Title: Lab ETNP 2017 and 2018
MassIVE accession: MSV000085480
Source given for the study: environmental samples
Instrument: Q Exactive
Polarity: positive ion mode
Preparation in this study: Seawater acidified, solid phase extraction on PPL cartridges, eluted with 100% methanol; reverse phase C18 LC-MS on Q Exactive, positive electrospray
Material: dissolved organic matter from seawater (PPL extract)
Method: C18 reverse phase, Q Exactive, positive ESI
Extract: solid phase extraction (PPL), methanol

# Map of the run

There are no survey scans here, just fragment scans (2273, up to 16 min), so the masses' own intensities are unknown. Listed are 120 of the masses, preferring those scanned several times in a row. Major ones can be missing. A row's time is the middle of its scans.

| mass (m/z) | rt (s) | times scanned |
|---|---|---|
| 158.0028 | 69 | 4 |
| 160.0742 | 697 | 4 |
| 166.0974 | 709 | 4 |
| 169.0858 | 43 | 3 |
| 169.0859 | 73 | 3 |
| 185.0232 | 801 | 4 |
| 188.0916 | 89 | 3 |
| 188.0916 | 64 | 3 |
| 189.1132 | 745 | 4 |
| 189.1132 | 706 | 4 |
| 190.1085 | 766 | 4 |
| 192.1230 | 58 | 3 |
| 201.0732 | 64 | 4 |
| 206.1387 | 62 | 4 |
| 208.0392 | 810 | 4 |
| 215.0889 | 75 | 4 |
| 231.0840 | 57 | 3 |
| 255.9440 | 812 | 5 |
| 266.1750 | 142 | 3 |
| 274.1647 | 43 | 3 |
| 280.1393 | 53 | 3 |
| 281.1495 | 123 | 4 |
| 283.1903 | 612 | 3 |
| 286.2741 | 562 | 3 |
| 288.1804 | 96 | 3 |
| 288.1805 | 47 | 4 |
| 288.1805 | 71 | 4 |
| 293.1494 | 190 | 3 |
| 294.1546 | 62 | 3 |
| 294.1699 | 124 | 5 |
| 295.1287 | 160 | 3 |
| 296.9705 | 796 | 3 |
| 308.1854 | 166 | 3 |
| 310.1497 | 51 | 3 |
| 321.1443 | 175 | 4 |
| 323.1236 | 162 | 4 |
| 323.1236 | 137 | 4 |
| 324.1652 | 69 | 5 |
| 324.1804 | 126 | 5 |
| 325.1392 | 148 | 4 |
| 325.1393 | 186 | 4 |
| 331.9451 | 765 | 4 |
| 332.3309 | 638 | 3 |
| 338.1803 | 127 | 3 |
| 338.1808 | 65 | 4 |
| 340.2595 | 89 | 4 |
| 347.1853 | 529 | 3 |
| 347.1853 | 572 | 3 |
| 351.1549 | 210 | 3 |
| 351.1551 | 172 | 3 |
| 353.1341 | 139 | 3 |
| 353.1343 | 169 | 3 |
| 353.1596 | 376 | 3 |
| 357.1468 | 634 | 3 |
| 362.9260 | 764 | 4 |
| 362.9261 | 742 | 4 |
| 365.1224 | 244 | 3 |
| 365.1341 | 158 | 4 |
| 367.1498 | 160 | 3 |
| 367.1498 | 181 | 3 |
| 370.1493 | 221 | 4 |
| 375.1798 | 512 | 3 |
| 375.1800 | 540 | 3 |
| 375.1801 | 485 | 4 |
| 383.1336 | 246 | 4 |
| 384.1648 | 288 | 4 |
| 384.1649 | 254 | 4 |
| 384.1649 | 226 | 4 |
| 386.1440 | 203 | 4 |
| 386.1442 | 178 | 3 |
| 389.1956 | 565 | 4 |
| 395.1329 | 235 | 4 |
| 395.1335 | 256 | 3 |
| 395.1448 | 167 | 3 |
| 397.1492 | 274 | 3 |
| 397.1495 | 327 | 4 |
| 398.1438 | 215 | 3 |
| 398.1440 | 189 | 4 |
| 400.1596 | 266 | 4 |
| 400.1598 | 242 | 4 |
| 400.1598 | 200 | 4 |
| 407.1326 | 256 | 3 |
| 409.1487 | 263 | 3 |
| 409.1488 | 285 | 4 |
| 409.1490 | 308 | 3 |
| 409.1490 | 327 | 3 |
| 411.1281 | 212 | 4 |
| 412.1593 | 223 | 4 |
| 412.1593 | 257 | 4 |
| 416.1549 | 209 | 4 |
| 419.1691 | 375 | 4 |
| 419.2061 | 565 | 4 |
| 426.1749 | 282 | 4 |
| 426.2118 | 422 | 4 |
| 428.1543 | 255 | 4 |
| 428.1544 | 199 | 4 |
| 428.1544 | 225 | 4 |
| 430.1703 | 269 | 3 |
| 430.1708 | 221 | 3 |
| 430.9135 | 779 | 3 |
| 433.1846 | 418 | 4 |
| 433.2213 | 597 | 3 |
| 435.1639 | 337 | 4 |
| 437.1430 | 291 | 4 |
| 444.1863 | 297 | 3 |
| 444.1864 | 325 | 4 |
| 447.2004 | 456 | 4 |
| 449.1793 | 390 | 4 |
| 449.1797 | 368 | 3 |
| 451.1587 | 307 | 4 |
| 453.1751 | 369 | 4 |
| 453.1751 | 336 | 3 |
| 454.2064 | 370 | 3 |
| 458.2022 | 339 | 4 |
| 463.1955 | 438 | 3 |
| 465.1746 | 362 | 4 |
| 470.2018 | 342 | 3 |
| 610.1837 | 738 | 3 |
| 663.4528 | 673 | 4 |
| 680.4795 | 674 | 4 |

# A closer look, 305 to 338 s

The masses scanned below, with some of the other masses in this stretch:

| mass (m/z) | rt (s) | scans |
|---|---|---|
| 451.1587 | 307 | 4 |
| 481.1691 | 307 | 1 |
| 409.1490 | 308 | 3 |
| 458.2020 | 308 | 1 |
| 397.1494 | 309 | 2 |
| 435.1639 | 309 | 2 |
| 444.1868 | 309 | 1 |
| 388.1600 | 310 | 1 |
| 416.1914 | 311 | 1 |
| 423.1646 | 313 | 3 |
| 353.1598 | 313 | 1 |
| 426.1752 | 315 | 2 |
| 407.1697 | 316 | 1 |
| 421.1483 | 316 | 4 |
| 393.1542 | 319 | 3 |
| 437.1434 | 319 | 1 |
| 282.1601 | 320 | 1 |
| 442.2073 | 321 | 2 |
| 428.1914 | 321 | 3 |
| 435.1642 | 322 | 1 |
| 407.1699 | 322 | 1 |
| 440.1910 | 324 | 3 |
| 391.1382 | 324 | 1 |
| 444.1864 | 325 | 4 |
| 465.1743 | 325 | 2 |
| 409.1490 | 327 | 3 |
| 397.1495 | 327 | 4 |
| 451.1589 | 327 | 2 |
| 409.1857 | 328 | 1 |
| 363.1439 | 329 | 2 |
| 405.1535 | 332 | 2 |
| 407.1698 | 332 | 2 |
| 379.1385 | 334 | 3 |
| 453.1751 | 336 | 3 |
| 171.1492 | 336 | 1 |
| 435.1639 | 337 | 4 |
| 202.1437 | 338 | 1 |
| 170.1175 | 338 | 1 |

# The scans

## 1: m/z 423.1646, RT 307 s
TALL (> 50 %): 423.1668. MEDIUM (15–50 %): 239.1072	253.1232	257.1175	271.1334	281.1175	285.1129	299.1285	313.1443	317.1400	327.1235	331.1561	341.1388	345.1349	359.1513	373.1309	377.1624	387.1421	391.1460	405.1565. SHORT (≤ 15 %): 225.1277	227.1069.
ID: C21H27O9+; most likely C21H26O9 as [M+H]+. No structure assigned. Confidence 0.88.
Fragment ions:
225.1277 C16H17O+
227.1069 C15H15O2+
239.1072 C16H15O2+
253.1232 C17H17O2+
257.1175 C16H17O3+
271.1334 C17H19O3+
281.1175 C18H17O3+
285.1129 C17H17O4+
299.1285 C18H19O4+
313.1443 C19H21O4+
327.1235 C19H19O5+
341.1388 C20H21O5+
423.1668 C21H27O9+ (precursor)

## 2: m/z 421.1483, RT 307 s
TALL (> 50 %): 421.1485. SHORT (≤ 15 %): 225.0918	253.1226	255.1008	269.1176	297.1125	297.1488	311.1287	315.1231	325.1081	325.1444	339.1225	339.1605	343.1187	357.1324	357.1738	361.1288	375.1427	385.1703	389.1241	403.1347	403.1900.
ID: Tentative composition C21H25O9+. A better scan would help confirm this. Confidence 0.81.
Fragment ions:
225.0918 C15H13O2+
253.1226 C17H17O2+
255.1008 C16H15O3+
269.1176 C17H17O3+
297.1125 C18H17O4+
297.1488 C19H21O3+
311.1287 C19H19O4+
315.1231 C18H19O5+
325.1081 C19H17O5+
325.1444 C20H21O4+ (loss of CH4O5)
339.1225 C20H19O5+
343.1187 C19H19O6+ (loss of C2H6O3)
357.1324 C20H21O6+ (loss of CH2O2 + H2O)
361.1288 C19H21O7+ (loss of C2H4O2)
375.1427 C20H23O7+ (loss of CH2O2)
389.1241 C20H21O8+ (loss of CH4O)
421.1485 C21H25O9+ (precursor)

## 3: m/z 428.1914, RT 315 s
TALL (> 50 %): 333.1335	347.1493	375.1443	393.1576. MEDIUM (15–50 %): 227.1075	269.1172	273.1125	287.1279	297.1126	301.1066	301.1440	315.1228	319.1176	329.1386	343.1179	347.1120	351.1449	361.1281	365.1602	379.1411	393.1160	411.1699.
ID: C20H30NO9+; most likely C20H26O9 as [M+NH4]+. No structure assigned. Confidence 0.97.
Fragment ions:
227.1075 C15H15O2+
269.1172 C17H17O3+
287.1279 C17H19O4+
297.1126 C18H17O4+
301.1066 C17H17O5+
301.1440 C18H21O4+
315.1228 C18H19O5+
319.1176 C17H19O6+
329.1386 C19H21O5+
333.1335 C18H21O6+
343.1179 C19H19O6+
347.1120 C18H19O7+
347.1493 C19H23O6+
351.1449 C18H23O7+ (loss of C2H7NO2)
361.1281 C19H21O7+
365.1602 C19H25O7+ (loss of CH5NO2)
375.1443 C20H23O7+ (loss of 2 H2O + NH3)

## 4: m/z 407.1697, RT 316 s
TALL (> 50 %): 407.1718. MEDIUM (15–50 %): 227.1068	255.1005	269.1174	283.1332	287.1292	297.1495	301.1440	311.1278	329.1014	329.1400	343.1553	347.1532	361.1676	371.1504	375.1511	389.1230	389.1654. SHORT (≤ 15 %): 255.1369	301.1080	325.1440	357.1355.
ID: C21H27O8+; most likely C21H26O8 as [M+H]+. No structure assigned. Confidence 0.92.
Fragment ions:
227.1068 C15H15O2+
269.1174 C17H17O3+
283.1332 C18H19O3+
297.1495 C19H21O3+
301.1080 C17H17O5+
301.1440 C18H21O4+
311.1278 C19H19O4+
325.1440 C20H21O4+
329.1014 C18H17O6+
407.1718 C21H27O8+ (precursor)

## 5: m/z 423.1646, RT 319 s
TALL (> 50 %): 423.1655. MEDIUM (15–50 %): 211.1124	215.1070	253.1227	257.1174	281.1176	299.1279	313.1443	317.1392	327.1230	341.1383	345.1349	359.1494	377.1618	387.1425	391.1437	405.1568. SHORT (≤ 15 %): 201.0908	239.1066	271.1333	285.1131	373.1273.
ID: C21H27O9+; most likely C21H26O9 as [M+H]+. No structure assigned. Confidence 0.82.
Fragment ions:
201.0908 C13H13O2+
211.1124 C15H15O+
215.1070 C14H15O2+
239.1066 C16H15O2+
253.1227 C17H17O2+
257.1174 C16H17O3+
271.1333 C17H19O3+
281.1176 C18H17O3+
285.1131 C17H17O4+
299.1279 C18H19O4+
313.1443 C19H21O4+
317.1392 C18H21O5+
327.1230 C19H19O5+
341.1383 C20H21O5+
359.1494 C20H23O6+ (loss of CH2O2 + H2O)
373.1273 C20H21O7+
387.1425 C21H23O7+ (loss of 2 H2O)
423.1655 C21H27O9+ (precursor)

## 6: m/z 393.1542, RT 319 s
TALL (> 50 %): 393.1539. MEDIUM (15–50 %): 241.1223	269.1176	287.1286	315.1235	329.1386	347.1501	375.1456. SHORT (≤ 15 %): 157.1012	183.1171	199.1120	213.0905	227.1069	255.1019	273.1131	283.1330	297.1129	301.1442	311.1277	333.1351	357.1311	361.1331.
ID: C20H25O8+; most likely C20H24O8 as [M+H]+. No structure assigned. Confidence 0.91.
Fragment ions:
157.1012 C12H13+
183.1171 C14H15+
199.1120 C14H15O+
213.0905 C14H13O2+
227.1069 C15H15O2+
241.1223 C16H17O2+
255.1019 C16H15O3+
269.1176 C17H17O3+
283.1330 C18H19O3+
287.1286 C17H19O4+
297.1129 C18H17O4+
301.1442 C18H21O4+ (loss of C2H4O4)
311.1277 C19H19O4+
315.1235 C18H19O5+ (loss of C2H6O3)
329.1386 C19H21O5+ (loss of CH2O2 + H2O)
347.1501 C19H23O6+ (loss of CH2O2)
393.1539 C20H25O8+ (precursor)

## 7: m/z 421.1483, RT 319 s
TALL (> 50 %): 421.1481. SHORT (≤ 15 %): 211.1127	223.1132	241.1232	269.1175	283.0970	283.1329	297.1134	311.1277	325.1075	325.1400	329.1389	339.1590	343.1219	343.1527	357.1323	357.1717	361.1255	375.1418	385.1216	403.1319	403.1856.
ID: Ion formula C21H25O9+; adduct and structure open. May be an in-source fragment. Confidence 0.91.
Fragment ions:
211.1127 C15H15O+
241.1232 C16H17O2+
269.1175 C17H17O3+
283.0970 C17H15O4+
283.1329 C18H19O3+
311.1277 C19H19O4+
325.1075 C19H17O5+
329.1389 C19H21O5+ (loss of C2H4O4)
357.1323 C20H21O6+ (loss of CH2O2 + H2O)
421.1481 C21H25O9+ (precursor)

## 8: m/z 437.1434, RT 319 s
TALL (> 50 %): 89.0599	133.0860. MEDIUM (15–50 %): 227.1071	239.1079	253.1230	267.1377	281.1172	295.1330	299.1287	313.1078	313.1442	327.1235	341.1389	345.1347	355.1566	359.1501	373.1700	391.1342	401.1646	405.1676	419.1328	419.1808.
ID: Neutral losses: H2O to 419.1328. Small ions: 133.0860 C6H13O3+, 89.0599 C4H9O2+.

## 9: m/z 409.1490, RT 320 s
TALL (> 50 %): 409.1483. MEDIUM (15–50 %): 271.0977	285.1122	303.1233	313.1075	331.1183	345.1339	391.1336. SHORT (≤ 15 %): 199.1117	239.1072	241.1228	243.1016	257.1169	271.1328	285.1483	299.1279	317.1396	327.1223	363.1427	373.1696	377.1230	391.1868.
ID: C20H25O9+; most likely C20H24O9 as [M+H]+. No structure assigned. Confidence 0.90.
Fragment ions:
199.1117 C14H15O+
239.1072 C16H15O2+
241.1228 C16H17O2+
243.1016 C15H15O3+
257.1169 C16H17O3+
271.1328 C17H19O3+
285.1122 C17H17O4+
285.1483 C18H21O3+
299.1279 C18H19O4+
303.1233 C17H19O5+
313.1075 C18H17O5+
327.1223 C19H19O5+
331.1183 C18H19O6+ (loss of C2H6O3)
345.1339 C19H21O6+ (loss of CH2O2 + H2O)
363.1427 C19H23O7+ (loss of CH2O2)
377.1230 C19H21O8+ (loss of CH4O)
409.1483 C20H25O9+ (precursor)

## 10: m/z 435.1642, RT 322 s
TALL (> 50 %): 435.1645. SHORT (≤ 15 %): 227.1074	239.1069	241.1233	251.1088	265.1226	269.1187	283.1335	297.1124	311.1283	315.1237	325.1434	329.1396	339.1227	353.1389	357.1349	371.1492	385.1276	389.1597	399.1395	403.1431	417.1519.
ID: Likely metal adduct ion. Confidence 0.58.

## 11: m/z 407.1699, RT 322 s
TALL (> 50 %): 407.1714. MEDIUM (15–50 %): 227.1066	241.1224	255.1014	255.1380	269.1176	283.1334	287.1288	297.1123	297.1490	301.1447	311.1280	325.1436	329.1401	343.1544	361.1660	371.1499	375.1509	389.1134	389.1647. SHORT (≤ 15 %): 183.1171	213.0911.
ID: C21H27O8+; most likely C21H26O8 as [M+H]+. No structure assigned. Confidence 0.84.
Fragment ions:
183.1171 C14H15+
213.0911 C14H13O2+
227.1066 C15H15O2+
241.1224 C16H17O2+
255.1014 C16H15O3+
255.1380 C17H19O2+
269.1176 C17H17O3+
283.1334 C18H19O3+
287.1288 C17H19O4+
297.1123 C18H17O4+
297.1490 C19H21O3+
311.1280 C19H19O4+
325.1436 C20H21O4+
343.1544 C20H23O5+ (loss of CH2O2 + H2O)
371.1499 C21H23O6+ (loss of 2 H2O)
407.1714 C21H27O8+ (precursor)

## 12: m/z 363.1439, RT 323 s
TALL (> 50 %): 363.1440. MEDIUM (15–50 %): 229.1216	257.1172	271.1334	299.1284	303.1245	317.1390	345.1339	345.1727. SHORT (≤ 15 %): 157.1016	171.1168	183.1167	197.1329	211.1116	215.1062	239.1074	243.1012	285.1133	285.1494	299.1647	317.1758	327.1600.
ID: C19H23O7+; most likely C19H22O7 as [M+H]+. No structure assigned. Confidence 0.89.
Fragment ions:
157.1016 C12H13+
171.1168 C13H15+
183.1167 C14H15+
197.1329 C15H17+
211.1116 C15H15O+
215.1062 C14H15O2+
229.1216 C15H17O2+
239.1074 C16H15O2+
243.1012 C15H15O3+
257.1172 C16H17O3+
271.1334 C17H19O3+ (loss of C2H4O4)
285.1494 C18H21O3+ (loss of CH2O4)
299.1284 C18H19O4+ (loss of CH2O2 + H2O)
317.1390 C18H21O5+ (loss of CH2O2)
345.1339 C19H21O6+ (loss of H2O)
363.1440 C19H23O7+ (precursor)

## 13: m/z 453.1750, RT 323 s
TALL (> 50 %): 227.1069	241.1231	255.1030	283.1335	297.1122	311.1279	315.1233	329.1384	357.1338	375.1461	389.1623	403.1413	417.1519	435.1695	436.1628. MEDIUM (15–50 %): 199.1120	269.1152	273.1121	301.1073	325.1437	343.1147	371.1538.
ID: C22H29O10+; most likely C22H28O10 as [M+H]+. No structure assigned. A better scan would help confirm this. Confidence 0.81.
Fragment ions:
199.1120 C14H15O+
227.1069 C15H15O2+
241.1231 C16H17O2+
273.1121 C16H17O4+
283.1335 C18H19O3+
301.1073 C17H17O5+
311.1279 C19H19O4+
315.1233 C18H19O5+
325.1437 C20H21O4+
329.1384 C19H21O5+
357.1338 C20H21O6+

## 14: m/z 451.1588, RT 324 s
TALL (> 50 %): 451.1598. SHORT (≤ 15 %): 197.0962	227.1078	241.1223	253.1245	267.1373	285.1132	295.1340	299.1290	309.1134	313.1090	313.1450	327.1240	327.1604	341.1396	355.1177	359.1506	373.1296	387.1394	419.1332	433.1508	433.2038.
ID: Ion formula C22H27O10+; adduct and structure open.

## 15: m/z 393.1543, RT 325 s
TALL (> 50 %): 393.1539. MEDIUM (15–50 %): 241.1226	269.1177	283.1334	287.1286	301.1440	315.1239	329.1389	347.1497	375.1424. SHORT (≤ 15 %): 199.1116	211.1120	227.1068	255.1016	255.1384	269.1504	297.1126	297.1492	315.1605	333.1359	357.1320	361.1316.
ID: C20H25O8+; most likely C20H24O8 as [M+H]+. No structure assigned. Confidence 0.91.
Fragment ions:
199.1116 C14H15O+
211.1120 C15H15O+
227.1068 C15H15O2+
241.1226 C16H17O2+
255.1016 C16H15O3+
255.1384 C17H19O2+
269.1177 C17H17O3+
283.1334 C18H19O3+
287.1286 C17H19O4+
297.1126 C18H17O4+
297.1492 C19H21O3+ (loss of CH4O5)
301.1440 C18H21O4+ (loss of C2H4O4)
329.1389 C19H21O5+ (loss of CH2O2 + H2O)
347.1497 C19H23O6+ (loss of CH2O2)
357.1320 C20H21O6+ (loss of 2 H2O)
393.1539 C20H25O8+ (precursor)

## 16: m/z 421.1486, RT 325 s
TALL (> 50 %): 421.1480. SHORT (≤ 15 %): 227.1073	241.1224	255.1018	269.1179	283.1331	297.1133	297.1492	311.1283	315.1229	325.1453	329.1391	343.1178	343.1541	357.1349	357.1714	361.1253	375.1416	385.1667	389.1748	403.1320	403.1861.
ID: Tentative composition C21H25O9+. Confidence 0.54.
Fragment ions:
227.1073 C15H15O2+
241.1224 C16H17O2+
255.1018 C16H15O3+
269.1179 C17H17O3+
283.1331 C18H19O3+
297.1492 C19H21O3+
311.1283 C19H19O4+
315.1229 C18H19O5+
329.1391 C19H21O5+ (loss of C2H4O4)
343.1178 C19H19O6+ (loss of C2H6O3)
343.1541 C20H23O5+ (loss of CH2O4)
421.1480 C21H25O9+ (precursor)

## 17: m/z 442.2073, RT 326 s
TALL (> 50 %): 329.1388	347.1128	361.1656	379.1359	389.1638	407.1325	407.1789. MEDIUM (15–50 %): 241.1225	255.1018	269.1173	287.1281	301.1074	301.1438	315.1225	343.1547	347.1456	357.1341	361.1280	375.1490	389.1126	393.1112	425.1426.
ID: Ion formula C21H32NO9+; adduct and structure open. A better scan would help confirm this.

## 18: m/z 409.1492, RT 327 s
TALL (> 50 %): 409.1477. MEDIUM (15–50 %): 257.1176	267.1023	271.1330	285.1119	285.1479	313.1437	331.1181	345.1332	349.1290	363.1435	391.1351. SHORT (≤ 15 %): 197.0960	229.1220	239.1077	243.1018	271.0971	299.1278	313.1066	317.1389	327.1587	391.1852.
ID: C20H25O9+; most likely C20H24O9 as [M+H]+. No structure assigned. Confidence 0.89.
Fragment ions:
197.0960 C14H13O+
229.1220 C15H17O2+
243.1018 C15H15O3+
257.1176 C16H17O3+
267.1023 C17H15O3+
271.0971 C16H15O4+
271.1330 C17H19O3+
285.1119 C17H17O4+
285.1479 C18H21O3+
299.1278 C18H19O4+
313.1066 C18H17O5+
313.1437 C19H21O4+ (loss of CH4O5)
317.1389 C18H21O5+ (loss of C2H4O4)
331.1181 C18H19O6+ (loss of C2H6O3)
345.1332 C19H21O6+ (loss of CH2O2 + H2O)
349.1290 C18H21O7+ (loss of C2H4O2)
363.1435 C19H23O7+ (loss of CH2O2)
409.1477 C20H25O9+ (precursor)

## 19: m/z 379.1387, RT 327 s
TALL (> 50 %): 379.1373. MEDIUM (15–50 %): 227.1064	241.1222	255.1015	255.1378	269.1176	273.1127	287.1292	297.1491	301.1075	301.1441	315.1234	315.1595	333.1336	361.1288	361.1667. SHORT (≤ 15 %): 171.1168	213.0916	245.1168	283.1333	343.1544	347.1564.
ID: Tentative composition C19H23O8+. Confidence 0.81.
Fragment ions:
171.1168 C13H15+
213.0916 C14H13O2+
227.1064 C15H15O2+
241.1222 C16H17O2+
245.1168 C15H17O3+
255.1015 C16H15O3+
255.1378 C17H19O2+
269.1176 C17H17O3+
273.1127 C16H17O4+
283.1333 C18H19O3+ (loss of CH4O5)
301.1075 C17H17O5+ (loss of C2H6O3)
301.1441 C18H21O4+ (loss of CH2O4)
315.1234 C18H19O5+ (loss of CH2O2 + H2O)
333.1336 C18H21O6+ (loss of CH2O2)
361.1288 C19H21O7+ (loss of H2O)
379.1373 C19H23O8+ (precursor)

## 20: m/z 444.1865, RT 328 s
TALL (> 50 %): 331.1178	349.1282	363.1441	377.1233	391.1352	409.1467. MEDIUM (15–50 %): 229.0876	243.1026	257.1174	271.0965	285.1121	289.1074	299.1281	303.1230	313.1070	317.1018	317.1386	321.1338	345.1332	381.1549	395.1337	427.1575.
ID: Ion formula C20H30NO10+; adduct and structure open. Confidence 1.00.
Fragment ions:
229.0876 C17H11N+•
243.1026 C15H15O3+
285.1121 C17H17O4+
299.1281 C18H19O4+
303.1230 C17H19O5+
313.1070 C18H17O5+
317.1018 C17H17O6+
317.1386 C18H21O5+
321.1338 C17H21O6+
331.1178 C18H19O6+
345.1332 C19H21O6+
349.1282 C18H21O7+
363.1441 C19H23O7+
377.1233 C19H21O8+
381.1549 C19H25O8+ (loss of CH5NO2)
395.1337 C19H23O9+

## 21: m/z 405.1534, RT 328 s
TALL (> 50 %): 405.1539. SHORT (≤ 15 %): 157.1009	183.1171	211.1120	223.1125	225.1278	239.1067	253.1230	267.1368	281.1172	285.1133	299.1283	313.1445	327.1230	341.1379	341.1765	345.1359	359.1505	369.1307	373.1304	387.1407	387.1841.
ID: Probably not a sample metabolite as such: calcium adduct ion, CaC15H29N2O8+. Confidence 0.69.

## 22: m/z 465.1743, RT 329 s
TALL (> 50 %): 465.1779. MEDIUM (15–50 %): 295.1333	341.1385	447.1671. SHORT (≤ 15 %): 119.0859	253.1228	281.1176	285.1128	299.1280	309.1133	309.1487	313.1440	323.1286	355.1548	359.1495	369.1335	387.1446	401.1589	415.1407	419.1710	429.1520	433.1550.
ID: Tentative composition C23H29O10+. Confidence 0.81.
Fragment ions:
119.0859 C9H11+
253.1228 C17H17O2+
281.1176 C18H17O3+
285.1128 C17H17O4+
295.1333 C19H19O3+
299.1280 C18H19O4+
309.1487 C20H21O3+
313.1440 C19H21O4+
323.1286 C20H19O4+
341.1385 C20H21O5+
355.1548 C21H23O5+
359.1495 C20H23O6+
369.1335 C21H21O6+
387.1446 C21H23O7+ (loss of C2H6O3)
401.1589 C22H25O7+ (loss of CH2O2 + H2O)
419.1710 C22H27O8+ (loss of CH2O2)
465.1779 C23H29O10+ (precursor)

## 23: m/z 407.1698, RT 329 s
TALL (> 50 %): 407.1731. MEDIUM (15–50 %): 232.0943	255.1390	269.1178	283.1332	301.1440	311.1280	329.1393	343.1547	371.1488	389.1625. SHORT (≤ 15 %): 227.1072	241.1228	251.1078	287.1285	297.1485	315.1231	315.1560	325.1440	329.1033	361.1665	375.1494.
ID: Neutral losses: 2 H2O to 371.1488, CH2O2 + H2O to 343.1547, C6H12O6 to 227.1072.

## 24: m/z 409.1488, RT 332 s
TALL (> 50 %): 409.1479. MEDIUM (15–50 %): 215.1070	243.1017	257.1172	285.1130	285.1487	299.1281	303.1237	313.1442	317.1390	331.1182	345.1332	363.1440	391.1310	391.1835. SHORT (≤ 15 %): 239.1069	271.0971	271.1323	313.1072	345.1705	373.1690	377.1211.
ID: C20H25O9+; most likely C20H24O9 as [M+H]+. No structure assigned. Confidence 0.88.
Fragment ions:
215.1070 C14H15O2+
239.1069 C16H15O2+
243.1017 C15H15O3+
257.1172 C16H17O3+
271.0971 C16H15O4+
271.1323 C17H19O3+
285.1130 C17H17O4+
285.1487 C18H21O3+
299.1281 C18H19O4+
303.1237 C17H19O5+
313.1072 C18H17O5+
313.1442 C19H21O4+ (loss of CH4O5)
317.1390 C18H21O5+ (loss of C2H4O4)
331.1182 C18H19O6+ (loss of C2H6O3)
345.1332 C19H21O6+ (loss of CH2O2 + H2O)
363.1440 C19H23O7+ (loss of CH2O2)
409.1479 C20H25O9+ (precursor)

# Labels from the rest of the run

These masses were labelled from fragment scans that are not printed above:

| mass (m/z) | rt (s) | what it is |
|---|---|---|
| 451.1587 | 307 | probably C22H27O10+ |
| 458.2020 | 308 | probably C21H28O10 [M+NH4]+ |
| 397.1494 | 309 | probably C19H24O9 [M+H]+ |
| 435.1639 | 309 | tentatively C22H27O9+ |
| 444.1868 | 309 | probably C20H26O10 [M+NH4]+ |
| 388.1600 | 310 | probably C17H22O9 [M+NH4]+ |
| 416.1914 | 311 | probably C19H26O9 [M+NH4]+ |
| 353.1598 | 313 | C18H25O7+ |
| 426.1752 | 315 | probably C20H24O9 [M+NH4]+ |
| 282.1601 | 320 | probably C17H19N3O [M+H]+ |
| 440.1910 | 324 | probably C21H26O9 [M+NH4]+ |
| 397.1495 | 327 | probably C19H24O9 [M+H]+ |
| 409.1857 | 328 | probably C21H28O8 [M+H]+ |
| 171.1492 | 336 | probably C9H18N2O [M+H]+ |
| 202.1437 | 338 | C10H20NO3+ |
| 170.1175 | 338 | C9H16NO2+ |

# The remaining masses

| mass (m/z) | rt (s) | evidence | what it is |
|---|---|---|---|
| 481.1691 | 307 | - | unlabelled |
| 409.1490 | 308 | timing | probably [M+H-H2O]+ of the molecule that gives 444.1868 (C20H26O10) |
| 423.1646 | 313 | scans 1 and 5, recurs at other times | probably C21H26O9 [M+H]+ (perhaps background, or a peak's tail) |
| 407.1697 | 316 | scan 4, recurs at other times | probably C21H26O8 [M+H]+ (perhaps background, or a peak's tail) |
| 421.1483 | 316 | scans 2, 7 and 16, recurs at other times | tentatively C21H25O9+ (perhaps background, or a peak's tail) |
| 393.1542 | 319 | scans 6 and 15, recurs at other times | probably C20H24O8 [M+H]+ (perhaps background, or a peak's tail) |
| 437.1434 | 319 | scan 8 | unlabelled |
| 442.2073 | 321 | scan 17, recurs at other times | probably C21H32NO9+ (perhaps background, or a peak's tail) |
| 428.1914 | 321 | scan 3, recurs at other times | probably C20H26O9 [M+NH4]+ (perhaps background, or a peak's tail) |
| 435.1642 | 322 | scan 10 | probably a metal adduct ion |
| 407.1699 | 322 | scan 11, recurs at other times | probably C21H26O8 [M+H]+ (perhaps background, or a peak's tail) |
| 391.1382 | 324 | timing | probably [M+H-H2O]+ of the molecule that gives 409.1490 (C20H24O9) |
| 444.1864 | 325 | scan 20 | C20H30NO10+ |
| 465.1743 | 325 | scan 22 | tentatively C23H29O10+ |
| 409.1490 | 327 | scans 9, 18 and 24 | probably C20H24O9 [M+H]+ |
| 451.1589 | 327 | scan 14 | probably C22H27O10+ |
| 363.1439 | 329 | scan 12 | probably C19H22O7 [M+H]+ |
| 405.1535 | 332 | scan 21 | probably a calcium adduct ion |
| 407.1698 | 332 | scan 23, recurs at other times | unlabelled (perhaps background, or a peak's tail) |
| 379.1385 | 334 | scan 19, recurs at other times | tentatively C19H23O8+ (perhaps background, or a peak's tail) |
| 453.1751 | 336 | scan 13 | probably C22H28O10 [M+H]+ |
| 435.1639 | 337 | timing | probably [M+H-H2O]+ of the molecule that gives 453.1751 (C22H28O10) |

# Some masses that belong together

- At 309 s, 2 masses probably come from one molecule, C20H26O10: 444.1868 [M+NH4]+ and 409.1490 [M+H-H2O]+.
- At 327 s, 2 masses probably come from one molecule, C20H24O9: 409.1490 [M+H]+ and 391.1382 [M+H-H2O]+.
- At 336 s, 2 masses probably come from one molecule, C22H28O10: 453.1751 [M+H]+ and 435.1639 [M+H-H2O]+.